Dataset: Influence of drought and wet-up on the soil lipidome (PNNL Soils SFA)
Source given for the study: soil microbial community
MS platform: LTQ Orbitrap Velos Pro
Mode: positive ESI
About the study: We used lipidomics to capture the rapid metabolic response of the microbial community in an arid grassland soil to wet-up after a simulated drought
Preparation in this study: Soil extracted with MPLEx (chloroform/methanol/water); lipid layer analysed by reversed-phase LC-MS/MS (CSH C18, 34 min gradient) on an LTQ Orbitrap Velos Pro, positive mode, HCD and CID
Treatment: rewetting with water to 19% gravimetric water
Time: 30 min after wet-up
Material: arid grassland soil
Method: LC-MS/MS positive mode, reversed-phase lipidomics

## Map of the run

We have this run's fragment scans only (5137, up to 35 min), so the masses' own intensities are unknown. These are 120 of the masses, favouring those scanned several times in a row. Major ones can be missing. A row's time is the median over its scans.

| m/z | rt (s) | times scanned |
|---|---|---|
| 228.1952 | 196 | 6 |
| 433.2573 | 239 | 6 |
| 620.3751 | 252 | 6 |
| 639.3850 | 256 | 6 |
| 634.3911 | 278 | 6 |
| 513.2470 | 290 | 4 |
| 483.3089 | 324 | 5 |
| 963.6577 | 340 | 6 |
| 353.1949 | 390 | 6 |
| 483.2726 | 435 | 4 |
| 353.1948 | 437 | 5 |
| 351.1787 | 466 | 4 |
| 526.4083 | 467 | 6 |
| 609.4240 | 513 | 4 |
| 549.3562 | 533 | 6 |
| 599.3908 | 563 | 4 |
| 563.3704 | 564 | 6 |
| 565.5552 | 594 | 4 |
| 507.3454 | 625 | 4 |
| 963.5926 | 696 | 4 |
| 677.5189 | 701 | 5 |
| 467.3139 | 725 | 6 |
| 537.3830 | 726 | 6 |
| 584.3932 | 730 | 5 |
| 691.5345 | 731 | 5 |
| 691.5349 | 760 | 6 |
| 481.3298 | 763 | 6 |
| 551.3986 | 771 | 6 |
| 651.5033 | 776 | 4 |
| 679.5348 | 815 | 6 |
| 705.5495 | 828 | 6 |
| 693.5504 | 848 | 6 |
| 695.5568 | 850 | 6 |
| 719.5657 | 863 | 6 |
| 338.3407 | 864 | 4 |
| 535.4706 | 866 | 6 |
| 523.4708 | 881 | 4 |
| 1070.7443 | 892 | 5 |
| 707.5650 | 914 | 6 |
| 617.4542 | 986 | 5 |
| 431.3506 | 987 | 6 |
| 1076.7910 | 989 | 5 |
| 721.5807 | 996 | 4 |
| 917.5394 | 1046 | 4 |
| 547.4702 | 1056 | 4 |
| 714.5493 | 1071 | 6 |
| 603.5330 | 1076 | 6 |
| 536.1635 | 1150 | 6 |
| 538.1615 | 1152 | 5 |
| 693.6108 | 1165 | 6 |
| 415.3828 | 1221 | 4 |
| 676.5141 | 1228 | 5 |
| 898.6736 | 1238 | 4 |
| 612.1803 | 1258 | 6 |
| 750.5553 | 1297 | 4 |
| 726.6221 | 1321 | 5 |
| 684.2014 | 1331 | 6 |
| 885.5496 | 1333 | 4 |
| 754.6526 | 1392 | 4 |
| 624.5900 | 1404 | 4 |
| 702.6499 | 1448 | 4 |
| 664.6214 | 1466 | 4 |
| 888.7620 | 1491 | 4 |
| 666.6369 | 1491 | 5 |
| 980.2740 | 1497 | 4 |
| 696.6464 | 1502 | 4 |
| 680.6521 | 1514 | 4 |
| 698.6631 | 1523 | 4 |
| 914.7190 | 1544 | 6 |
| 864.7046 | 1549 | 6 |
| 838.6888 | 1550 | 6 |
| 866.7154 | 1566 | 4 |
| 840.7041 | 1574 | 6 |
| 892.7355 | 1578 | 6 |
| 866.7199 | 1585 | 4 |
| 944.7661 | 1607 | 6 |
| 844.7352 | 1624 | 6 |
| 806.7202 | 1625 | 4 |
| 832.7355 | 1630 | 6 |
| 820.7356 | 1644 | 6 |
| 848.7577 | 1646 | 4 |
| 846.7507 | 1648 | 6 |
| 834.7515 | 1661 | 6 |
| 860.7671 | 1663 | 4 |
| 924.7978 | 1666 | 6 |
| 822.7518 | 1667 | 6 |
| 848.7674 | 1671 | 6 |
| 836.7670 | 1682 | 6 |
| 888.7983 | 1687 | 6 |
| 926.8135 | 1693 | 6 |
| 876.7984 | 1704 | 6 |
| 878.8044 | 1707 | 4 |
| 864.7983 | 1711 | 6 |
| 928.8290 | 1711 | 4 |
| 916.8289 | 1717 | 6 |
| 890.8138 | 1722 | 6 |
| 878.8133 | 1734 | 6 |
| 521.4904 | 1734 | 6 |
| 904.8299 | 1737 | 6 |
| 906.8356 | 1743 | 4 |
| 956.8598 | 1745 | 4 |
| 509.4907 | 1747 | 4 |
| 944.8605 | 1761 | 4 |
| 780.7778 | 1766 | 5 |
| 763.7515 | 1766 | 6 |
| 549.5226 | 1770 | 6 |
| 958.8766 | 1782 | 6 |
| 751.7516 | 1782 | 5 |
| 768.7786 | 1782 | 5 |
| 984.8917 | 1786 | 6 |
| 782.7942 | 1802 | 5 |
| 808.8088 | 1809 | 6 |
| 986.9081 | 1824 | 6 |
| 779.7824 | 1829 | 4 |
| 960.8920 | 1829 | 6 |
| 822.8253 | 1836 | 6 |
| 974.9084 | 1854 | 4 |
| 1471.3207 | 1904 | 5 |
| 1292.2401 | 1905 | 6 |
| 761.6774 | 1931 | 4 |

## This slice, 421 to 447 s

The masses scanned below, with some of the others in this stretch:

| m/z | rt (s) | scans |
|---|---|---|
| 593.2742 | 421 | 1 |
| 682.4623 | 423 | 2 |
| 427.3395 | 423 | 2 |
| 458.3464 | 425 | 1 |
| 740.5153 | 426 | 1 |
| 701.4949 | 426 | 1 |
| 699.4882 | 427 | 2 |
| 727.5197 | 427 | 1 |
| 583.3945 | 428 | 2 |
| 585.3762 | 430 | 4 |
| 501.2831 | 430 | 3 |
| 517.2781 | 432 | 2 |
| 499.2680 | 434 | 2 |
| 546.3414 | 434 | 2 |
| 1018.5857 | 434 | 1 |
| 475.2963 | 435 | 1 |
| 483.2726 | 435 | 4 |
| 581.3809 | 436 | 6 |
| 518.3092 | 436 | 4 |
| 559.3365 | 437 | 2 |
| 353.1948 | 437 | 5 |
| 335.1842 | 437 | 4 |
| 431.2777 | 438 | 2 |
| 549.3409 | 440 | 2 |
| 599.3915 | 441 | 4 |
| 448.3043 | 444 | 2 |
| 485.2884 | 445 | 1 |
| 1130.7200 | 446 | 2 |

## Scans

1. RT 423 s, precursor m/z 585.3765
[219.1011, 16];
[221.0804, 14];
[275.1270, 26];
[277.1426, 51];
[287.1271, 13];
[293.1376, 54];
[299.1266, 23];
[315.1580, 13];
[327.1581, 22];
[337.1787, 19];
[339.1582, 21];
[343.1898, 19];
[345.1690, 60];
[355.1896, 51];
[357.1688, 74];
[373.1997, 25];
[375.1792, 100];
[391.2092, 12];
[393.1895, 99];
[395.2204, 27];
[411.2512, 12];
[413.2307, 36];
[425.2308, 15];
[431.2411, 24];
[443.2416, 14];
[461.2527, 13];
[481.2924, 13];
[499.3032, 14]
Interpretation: Likely formula C35H52O7 ([M+H]+, ion C35H53O7+).
Assigned peaks: m/z 499.3032 C30H43O6+ (C5H10O lost); m/z 481.2924 C30H41O5+; m/z 461.2527 C26H37O7+; m/z 443.2416 C26H35O6+; m/z 431.2411 C25H35O6+; m/z 425.2308 C26H33O5+; m/z 413.2307 C25H33O5+; m/z 411.2512 C26H35O4+; m/z 395.2204 C25H31O4+; m/z 393.1895 C21H29O7+; m/z 391.2092 C22H31O6+; m/z 375.1792 C21H27O6+; m/z 373.1997 C22H29O5+; m/z 357.1688 C21H25O5+; m/z 355.1896 C22H27O4+; m/z 345.1690 C20H25O5+; m/z 343.1898 C21H27O4+; m/z 339.1582 C21H23O4+; m/z 337.1787 C22H25O3+; m/z 327.1581 C20H23O4+; m/z 315.1580 C19H23O4+; m/z 299.1266 C18H19O4+; m/z 293.1376 C16H21O5+; m/z 287.1271 C17H19O4+; m/z 277.1426 C16H21O4+; m/z 275.1270 C16H19O4+; m/z 221.0804 C12H13O4+; m/z 219.1011 C13H15O3+

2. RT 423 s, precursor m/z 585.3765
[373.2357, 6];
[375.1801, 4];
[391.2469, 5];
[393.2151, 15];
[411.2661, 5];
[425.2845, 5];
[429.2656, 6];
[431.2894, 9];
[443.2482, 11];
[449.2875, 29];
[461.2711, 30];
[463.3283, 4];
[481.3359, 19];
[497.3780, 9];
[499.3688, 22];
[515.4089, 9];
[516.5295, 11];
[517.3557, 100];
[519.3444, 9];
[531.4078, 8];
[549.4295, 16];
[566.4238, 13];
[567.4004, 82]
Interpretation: Composition C35H53O7+; not identified further. This scan alone may not settle the call. Much of the strong signal is not assigned to this ion.

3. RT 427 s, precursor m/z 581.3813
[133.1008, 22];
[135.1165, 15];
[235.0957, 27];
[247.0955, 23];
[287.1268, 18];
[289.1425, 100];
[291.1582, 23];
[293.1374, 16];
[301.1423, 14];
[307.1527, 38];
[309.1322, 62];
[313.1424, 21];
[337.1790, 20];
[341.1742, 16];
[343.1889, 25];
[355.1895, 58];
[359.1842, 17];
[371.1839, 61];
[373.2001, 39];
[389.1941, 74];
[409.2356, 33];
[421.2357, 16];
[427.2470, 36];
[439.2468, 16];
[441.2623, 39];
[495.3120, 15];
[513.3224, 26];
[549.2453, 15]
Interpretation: Tentative composition C36H53O6+.
Assigned peaks: m/z 441.2623 C27H37O5+; m/z 439.2468 C27H35O5+; m/z 427.2470 C26H35O5+; m/z 421.2357 C27H33O4+; m/z 409.2356 C26H33O4+; m/z 389.1941 C22H29O6+; m/z 373.2001 C22H29O5+; m/z 371.1839 C22H27O5+; m/z 359.1842 C21H27O5+; m/z 355.1895 C22H27O4+; m/z 343.1889 C21H27O4+; m/z 341.1742 C21H25O4+; m/z 337.1790 C22H25O3+; m/z 313.1424 C19H21O4+; m/z 309.1322 C16H21O6+; m/z 307.1527 C17H23O5+; m/z 301.1423 C18H21O4+; m/z 293.1374 C16H21O5+; m/z 291.1582 C17H23O4+; m/z 289.1425 C17H21O4+; m/z 287.1268 C17H19O4+; m/z 247.0955 C14H15O4+; m/z 235.0957 C13H15O4+; m/z 135.1165 C10H15+; m/z 133.1008 C10H13+

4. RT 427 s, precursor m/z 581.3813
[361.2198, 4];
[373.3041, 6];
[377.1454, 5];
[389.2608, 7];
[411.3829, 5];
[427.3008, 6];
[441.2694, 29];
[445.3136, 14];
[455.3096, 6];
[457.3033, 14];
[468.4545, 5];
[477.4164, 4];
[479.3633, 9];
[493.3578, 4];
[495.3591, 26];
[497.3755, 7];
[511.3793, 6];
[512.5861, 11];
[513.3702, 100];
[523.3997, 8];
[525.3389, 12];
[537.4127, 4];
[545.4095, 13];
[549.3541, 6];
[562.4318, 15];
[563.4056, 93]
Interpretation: Tentative composition C36H53O6+. This scan alone may not settle the call. Much of the strong signal is not assigned to this ion.

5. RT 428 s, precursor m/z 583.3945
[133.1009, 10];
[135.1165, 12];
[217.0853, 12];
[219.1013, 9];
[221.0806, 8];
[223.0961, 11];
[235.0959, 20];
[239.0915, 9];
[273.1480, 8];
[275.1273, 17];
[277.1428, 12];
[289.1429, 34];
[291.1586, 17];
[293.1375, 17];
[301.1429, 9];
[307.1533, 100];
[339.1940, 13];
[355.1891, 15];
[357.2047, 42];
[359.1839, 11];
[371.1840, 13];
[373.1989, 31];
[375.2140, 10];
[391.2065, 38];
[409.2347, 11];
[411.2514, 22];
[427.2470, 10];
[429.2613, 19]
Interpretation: By mass alone: 135.1165 C10H15+, 133.1009 C10H13+.

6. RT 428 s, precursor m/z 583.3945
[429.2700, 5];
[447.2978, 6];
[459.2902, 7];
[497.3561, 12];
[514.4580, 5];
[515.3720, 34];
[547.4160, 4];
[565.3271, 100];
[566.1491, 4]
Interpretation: Tentative composition C34H56NaO6+. Much of the strong signal is not assigned to this ion.

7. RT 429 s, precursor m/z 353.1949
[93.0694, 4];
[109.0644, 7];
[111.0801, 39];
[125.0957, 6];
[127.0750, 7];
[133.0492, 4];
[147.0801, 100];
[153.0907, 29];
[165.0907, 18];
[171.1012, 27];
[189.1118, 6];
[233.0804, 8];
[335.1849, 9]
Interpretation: Composition C19H29O6+; not identified further.
Assigned peaks: m/z 335.1849 C19H27O5+ (H2O lost); m/z 189.1118 C9H17O4+; m/z 171.1012 C9H15O3+; m/z 165.0907 C10H13O2+; m/z 153.0907 C9H13O2+; m/z 147.0801 C10H11O+; m/z 133.0492 C5H9O4+; m/z 127.0750 C7H11O2+; m/z 125.0957 C8H13O+; m/z 111.0801 C7H11O+; m/z 109.0644 C7H9O+; m/z 93.0694 C7H9+

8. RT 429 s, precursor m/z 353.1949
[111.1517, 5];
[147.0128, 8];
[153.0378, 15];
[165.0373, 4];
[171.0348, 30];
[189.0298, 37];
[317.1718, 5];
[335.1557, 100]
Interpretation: Composition C19H29O6+; not identified further. This scan alone may not settle the call. Much of the strong signal is not assigned to this ion.

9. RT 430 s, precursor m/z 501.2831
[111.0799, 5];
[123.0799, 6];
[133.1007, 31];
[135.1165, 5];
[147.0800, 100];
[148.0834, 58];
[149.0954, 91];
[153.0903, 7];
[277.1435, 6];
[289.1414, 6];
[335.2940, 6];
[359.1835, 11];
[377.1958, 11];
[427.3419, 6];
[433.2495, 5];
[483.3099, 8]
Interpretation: Likely formula C29H40O7 ([M+H]+, ion C29H41O7+).
Assigned peaks: m/z 377.1958 C21H29O6+; m/z 359.1835 C21H27O5+; m/z 289.1414 C17H21O4+; m/z 277.1435 C16H21O4+; m/z 153.0903 C9H13O2+; m/z 149.0954 C10H13O+; m/z 147.0800 C10H11O+; m/z 135.1165 C10H15+; m/z 133.1007 C10H13+; m/z 123.0799 C8H11O+; m/z 111.0799 C7H11O+

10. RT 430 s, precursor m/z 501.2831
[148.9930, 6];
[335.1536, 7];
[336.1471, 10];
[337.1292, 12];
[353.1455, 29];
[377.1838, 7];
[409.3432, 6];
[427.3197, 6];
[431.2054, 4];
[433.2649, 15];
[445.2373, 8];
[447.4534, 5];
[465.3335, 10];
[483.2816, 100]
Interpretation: Tentative composition C29H41O7+. This scan alone may not settle the call. Much of the strong signal is not assigned to this ion.

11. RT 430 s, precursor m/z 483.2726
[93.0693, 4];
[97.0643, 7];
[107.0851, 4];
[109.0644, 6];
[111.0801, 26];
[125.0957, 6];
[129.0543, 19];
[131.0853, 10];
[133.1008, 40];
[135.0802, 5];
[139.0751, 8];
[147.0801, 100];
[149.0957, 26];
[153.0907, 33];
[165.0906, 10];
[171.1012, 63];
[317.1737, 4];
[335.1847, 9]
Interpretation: Tentative composition C29H39O6+.
Structure candidates for C29H38O6 [M+H]+, most likely first: 0.11 C=CCC1OC(c2ccc(CCC)cc2)OC2C(C(O)CO)OC(c3ccc(CCC)cc3)OC12; 0.89 something else
Assigned peaks: m/z 335.1847 C19H27O5+; m/z 317.1737 C19H25O4+; m/z 171.1012 C9H15O3+; m/z 165.0906 C10H13O2+; m/z 153.0907 C9H13O2+; m/z 149.0957 C10H13O+; m/z 147.0801 C10H11O+; m/z 139.0751 C8H11O2+; m/z 135.0802 C9H11O+; m/z 133.1008 C10H13+; m/z 131.0853 C10H11+; m/z 129.0543 C6H9O3+; m/z 125.0957 C8H13O+; m/z 111.0801 C7H11O+; m/z 109.0644 C7H9O+; m/z 107.0851 C8H11+; m/z 97.0643 C6H9O+; m/z 93.0693 C7H9+

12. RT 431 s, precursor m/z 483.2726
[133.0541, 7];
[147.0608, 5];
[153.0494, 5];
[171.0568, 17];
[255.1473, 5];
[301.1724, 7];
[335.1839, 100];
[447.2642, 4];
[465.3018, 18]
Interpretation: Tentative composition C29H39O6+. Another ion of the same compound would help confirm this.
Assigned peaks: m/z 335.1839 C19H27O5+

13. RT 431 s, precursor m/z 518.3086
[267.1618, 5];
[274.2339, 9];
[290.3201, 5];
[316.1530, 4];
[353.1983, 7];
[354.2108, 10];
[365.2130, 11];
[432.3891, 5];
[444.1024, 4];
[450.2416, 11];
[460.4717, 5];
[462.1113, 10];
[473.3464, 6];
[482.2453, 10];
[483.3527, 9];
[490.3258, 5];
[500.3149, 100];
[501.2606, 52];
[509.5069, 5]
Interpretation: Tentative composition C29H44NO7+. Another ion of the same compound would help confirm this. Much of the strong signal is not assigned to this ion.

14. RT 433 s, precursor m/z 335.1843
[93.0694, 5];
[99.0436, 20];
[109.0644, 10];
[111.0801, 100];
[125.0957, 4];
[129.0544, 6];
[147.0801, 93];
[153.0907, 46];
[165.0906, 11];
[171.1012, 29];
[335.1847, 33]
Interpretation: Tentative composition C19H27O5+.
Assigned peaks: m/z 335.1847 C19H27O5+ (precursor); m/z 171.1012 C9H15O3+; m/z 165.0906 C10H13O2+; m/z 153.0907 C9H13O2+; m/z 147.0801 C10H11O+; m/z 129.0544 C6H9O3+; m/z 125.0957 C8H13O+; m/z 111.0801 C7H11O+; m/z 109.0644 C7H9O+; m/z 99.0436 C5H7O2+; m/z 93.0694 C7H9+

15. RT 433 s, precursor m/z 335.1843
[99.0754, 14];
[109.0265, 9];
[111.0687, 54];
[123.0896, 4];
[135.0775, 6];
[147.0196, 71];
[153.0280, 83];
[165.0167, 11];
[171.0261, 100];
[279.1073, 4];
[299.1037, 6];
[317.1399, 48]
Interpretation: Composition C19H27O5+; not identified further. Another ion of the same compound would help confirm this. Much of the strong signal is not assigned to this ion.

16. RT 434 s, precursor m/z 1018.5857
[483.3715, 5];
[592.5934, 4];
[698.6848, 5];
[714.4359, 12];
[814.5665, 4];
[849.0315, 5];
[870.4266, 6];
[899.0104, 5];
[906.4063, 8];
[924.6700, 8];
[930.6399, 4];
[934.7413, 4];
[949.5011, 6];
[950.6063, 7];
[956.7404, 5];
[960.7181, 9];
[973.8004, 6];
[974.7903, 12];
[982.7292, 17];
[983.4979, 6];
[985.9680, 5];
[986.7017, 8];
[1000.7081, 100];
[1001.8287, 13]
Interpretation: Tentative composition C58H84NO14+. Another ion of the same compound would help confirm this.

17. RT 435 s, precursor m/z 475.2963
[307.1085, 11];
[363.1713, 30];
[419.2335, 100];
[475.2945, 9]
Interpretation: [M+H]+ of C28H43O4P; best candidate, uncertain: bis(2,4-ditert-butylphenyl) hydrogen phosphate, CC(C)(C)c1ccc(OP(=O)(O)Oc2ccc(C(C)(C)C)cc2C(C)(C)C)c(C(C)(C)C)c1. This scan alone may not settle the call.
Structure candidates for C28H43O4P [M+H]+, most likely first: 0.63 bis(2,4-ditert-butylphenyl) hydrogen phosphate, CC(C)(C)c1ccc(OP(=O)(O)Oc2ccc(C(C)(C)C)cc2C(C)(C)C)c(C(C)(C)C)c1; 0.37 something else
Assigned peaks: m/z 475.2945 C28H44O4P+ (precursor); m/z 419.2335 C24H36O4P+ (C4H8 lost); m/z 363.1713 C20H28O4P+; m/z 307.1085 C16H20O4P+

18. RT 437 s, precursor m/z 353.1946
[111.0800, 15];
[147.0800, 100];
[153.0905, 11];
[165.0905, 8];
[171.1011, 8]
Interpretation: Composition C19H29O6+; not identified further.
Assigned peaks: m/z 171.1011 C9H15O3+; m/z 165.0905 C10H13O2+; m/z 153.0905 C9H13O2+; m/z 147.0800 C10H11O+; m/z 111.0800 C7H11O+

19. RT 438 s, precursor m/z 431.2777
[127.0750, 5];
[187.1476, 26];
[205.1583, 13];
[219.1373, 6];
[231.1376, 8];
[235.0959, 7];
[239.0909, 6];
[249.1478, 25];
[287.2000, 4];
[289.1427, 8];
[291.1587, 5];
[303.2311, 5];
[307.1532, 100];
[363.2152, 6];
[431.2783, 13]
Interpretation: Composition C26H39O5+; not identified further.
Assigned peaks: m/z 431.2783 C26H39O5+ (precursor); m/z 363.2152 C21H31O5+ (C5H8 lost); m/z 307.1532 C17H23O5+; m/z 303.2311 C20H31O2+; m/z 291.1587 C17H23O4+; m/z 289.1427 C17H21O4+; m/z 287.2000 C19H27O2+; m/z 249.1478 C15H21O3+; m/z 239.0909 C12H15O5+; m/z 235.0959 C13H15O4+; m/z 231.1376 C15H19O2+; m/z 219.1373 C14H19O2+; m/z 205.1583 C14H21O+; m/z 187.1476 C14H19+; m/z 127.0750 C7H11O2+

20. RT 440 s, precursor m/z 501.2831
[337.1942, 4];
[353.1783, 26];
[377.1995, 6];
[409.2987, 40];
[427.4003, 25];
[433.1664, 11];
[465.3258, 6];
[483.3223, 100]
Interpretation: Tentative composition C29H41O7+. This scan alone may not settle the call. Much of the strong signal is not assigned to this ion.

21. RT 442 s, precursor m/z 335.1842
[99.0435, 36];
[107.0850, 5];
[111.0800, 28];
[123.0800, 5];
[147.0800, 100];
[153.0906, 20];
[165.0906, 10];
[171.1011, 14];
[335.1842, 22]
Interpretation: Tentative composition C19H27O5+.
Assigned peaks: m/z 335.1842 C19H27O5+ (precursor); m/z 171.1011 C9H15O3+; m/z 165.0906 C10H13O2+; m/z 153.0906 C9H13O2+; m/z 147.0800 C10H11O+; m/z 123.0800 C8H11O+; m/z 111.0800 C7H11O+; m/z 107.0850 C8H11+; m/z 99.0435 C5H7O2+

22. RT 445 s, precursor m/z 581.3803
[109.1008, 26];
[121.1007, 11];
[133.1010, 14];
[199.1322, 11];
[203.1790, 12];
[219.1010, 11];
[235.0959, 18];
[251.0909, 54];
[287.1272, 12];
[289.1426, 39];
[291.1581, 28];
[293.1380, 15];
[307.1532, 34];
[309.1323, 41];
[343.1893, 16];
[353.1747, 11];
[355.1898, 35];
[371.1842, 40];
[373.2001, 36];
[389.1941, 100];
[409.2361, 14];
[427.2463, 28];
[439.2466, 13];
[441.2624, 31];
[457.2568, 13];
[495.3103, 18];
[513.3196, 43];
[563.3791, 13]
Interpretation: Tentative composition C36H53O6+.
Assigned peaks: m/z 513.3196 C31H45O6+ (C5H8 lost); m/z 495.3103 C31H43O5+ (C5H10O lost); m/z 457.2568 C27H37O6+; m/z 441.2624 C27H37O5+; m/z 439.2466 C27H35O5+; m/z 427.2463 C26H35O5+; m/z 409.2361 C26H33O4+; m/z 389.1941 C22H29O6+; m/z 373.2001 C22H29O5+; m/z 371.1842 C22H27O5+; m/z 355.1898 C22H27O4+; m/z 353.1747 C22H25O4+; m/z 343.1893 C21H27O4+; m/z 309.1323 C16H21O6+; m/z 307.1532 C17H23O5+; m/z 293.1380 C16H21O5+; m/z 291.1581 C17H23O4+; m/z 289.1426 C17H21O4+; m/z 287.1272 C17H19O4+; m/z 251.0909 C13H15O5+; m/z 235.0959 C13H15O4+; m/z 219.1010 C13H15O3+; m/z 203.1790 C15H23+; m/z 199.1322 C11H19O3+; m/z 133.1010 C10H13+; m/z 121.1007 C9H13+; m/z 109.1008 C8H13+

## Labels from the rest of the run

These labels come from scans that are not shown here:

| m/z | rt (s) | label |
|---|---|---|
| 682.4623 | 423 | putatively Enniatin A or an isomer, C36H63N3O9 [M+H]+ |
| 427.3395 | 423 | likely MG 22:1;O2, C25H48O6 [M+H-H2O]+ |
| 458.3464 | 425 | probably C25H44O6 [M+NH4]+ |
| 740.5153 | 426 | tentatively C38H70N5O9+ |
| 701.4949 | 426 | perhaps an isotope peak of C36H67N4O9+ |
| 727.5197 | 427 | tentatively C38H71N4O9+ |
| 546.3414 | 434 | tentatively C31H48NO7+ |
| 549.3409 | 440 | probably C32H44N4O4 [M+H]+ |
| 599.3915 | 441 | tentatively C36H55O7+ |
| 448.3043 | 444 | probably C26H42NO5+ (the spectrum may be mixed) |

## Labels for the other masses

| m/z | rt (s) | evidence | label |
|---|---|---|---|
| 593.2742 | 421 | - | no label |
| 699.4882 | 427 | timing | probably [M+NH4]+ of the molecule that gives 682.4623 (putatively Enniatin A or an isomer) |
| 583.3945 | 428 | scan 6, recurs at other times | tentatively C34H56NaO6+ (the spectrum may be mixed) (perhaps background, or a peak's tail) |
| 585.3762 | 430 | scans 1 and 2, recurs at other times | probably C35H52O7 [M+H]+ (perhaps background, or a peak's tail) |
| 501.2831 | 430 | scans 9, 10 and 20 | probably C29H40O7 [M+H]+ |
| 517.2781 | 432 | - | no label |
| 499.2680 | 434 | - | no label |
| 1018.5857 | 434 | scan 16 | tentatively C58H84NO14+ |
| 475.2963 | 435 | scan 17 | tentatively bis(2,4-ditert-butylphenyl) hydrogen phosphate, C28H43O4P [M+H]+, usually a lab contaminant |
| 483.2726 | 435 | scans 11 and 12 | tentatively C29H39O6+ |
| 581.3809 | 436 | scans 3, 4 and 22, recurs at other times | tentatively C36H53O6+ (perhaps background, or a peak's tail) |
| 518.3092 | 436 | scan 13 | tentatively C29H44NO7+ (the spectrum may be mixed) |
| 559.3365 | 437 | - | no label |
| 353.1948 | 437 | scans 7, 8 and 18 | C19H29O6+ |
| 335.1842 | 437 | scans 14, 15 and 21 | tentatively C19H27O5+ |
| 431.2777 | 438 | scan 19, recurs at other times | C26H39O5+ (perhaps background, or a peak's tail) |
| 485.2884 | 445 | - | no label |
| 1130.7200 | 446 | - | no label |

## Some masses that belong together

- At 423 s, 2 masses probably come from one molecule, putatively Enniatin A or an isomer (C36H63N3O9): 682.4623 [M+H]+ and 699.4882 [M+NH4]+.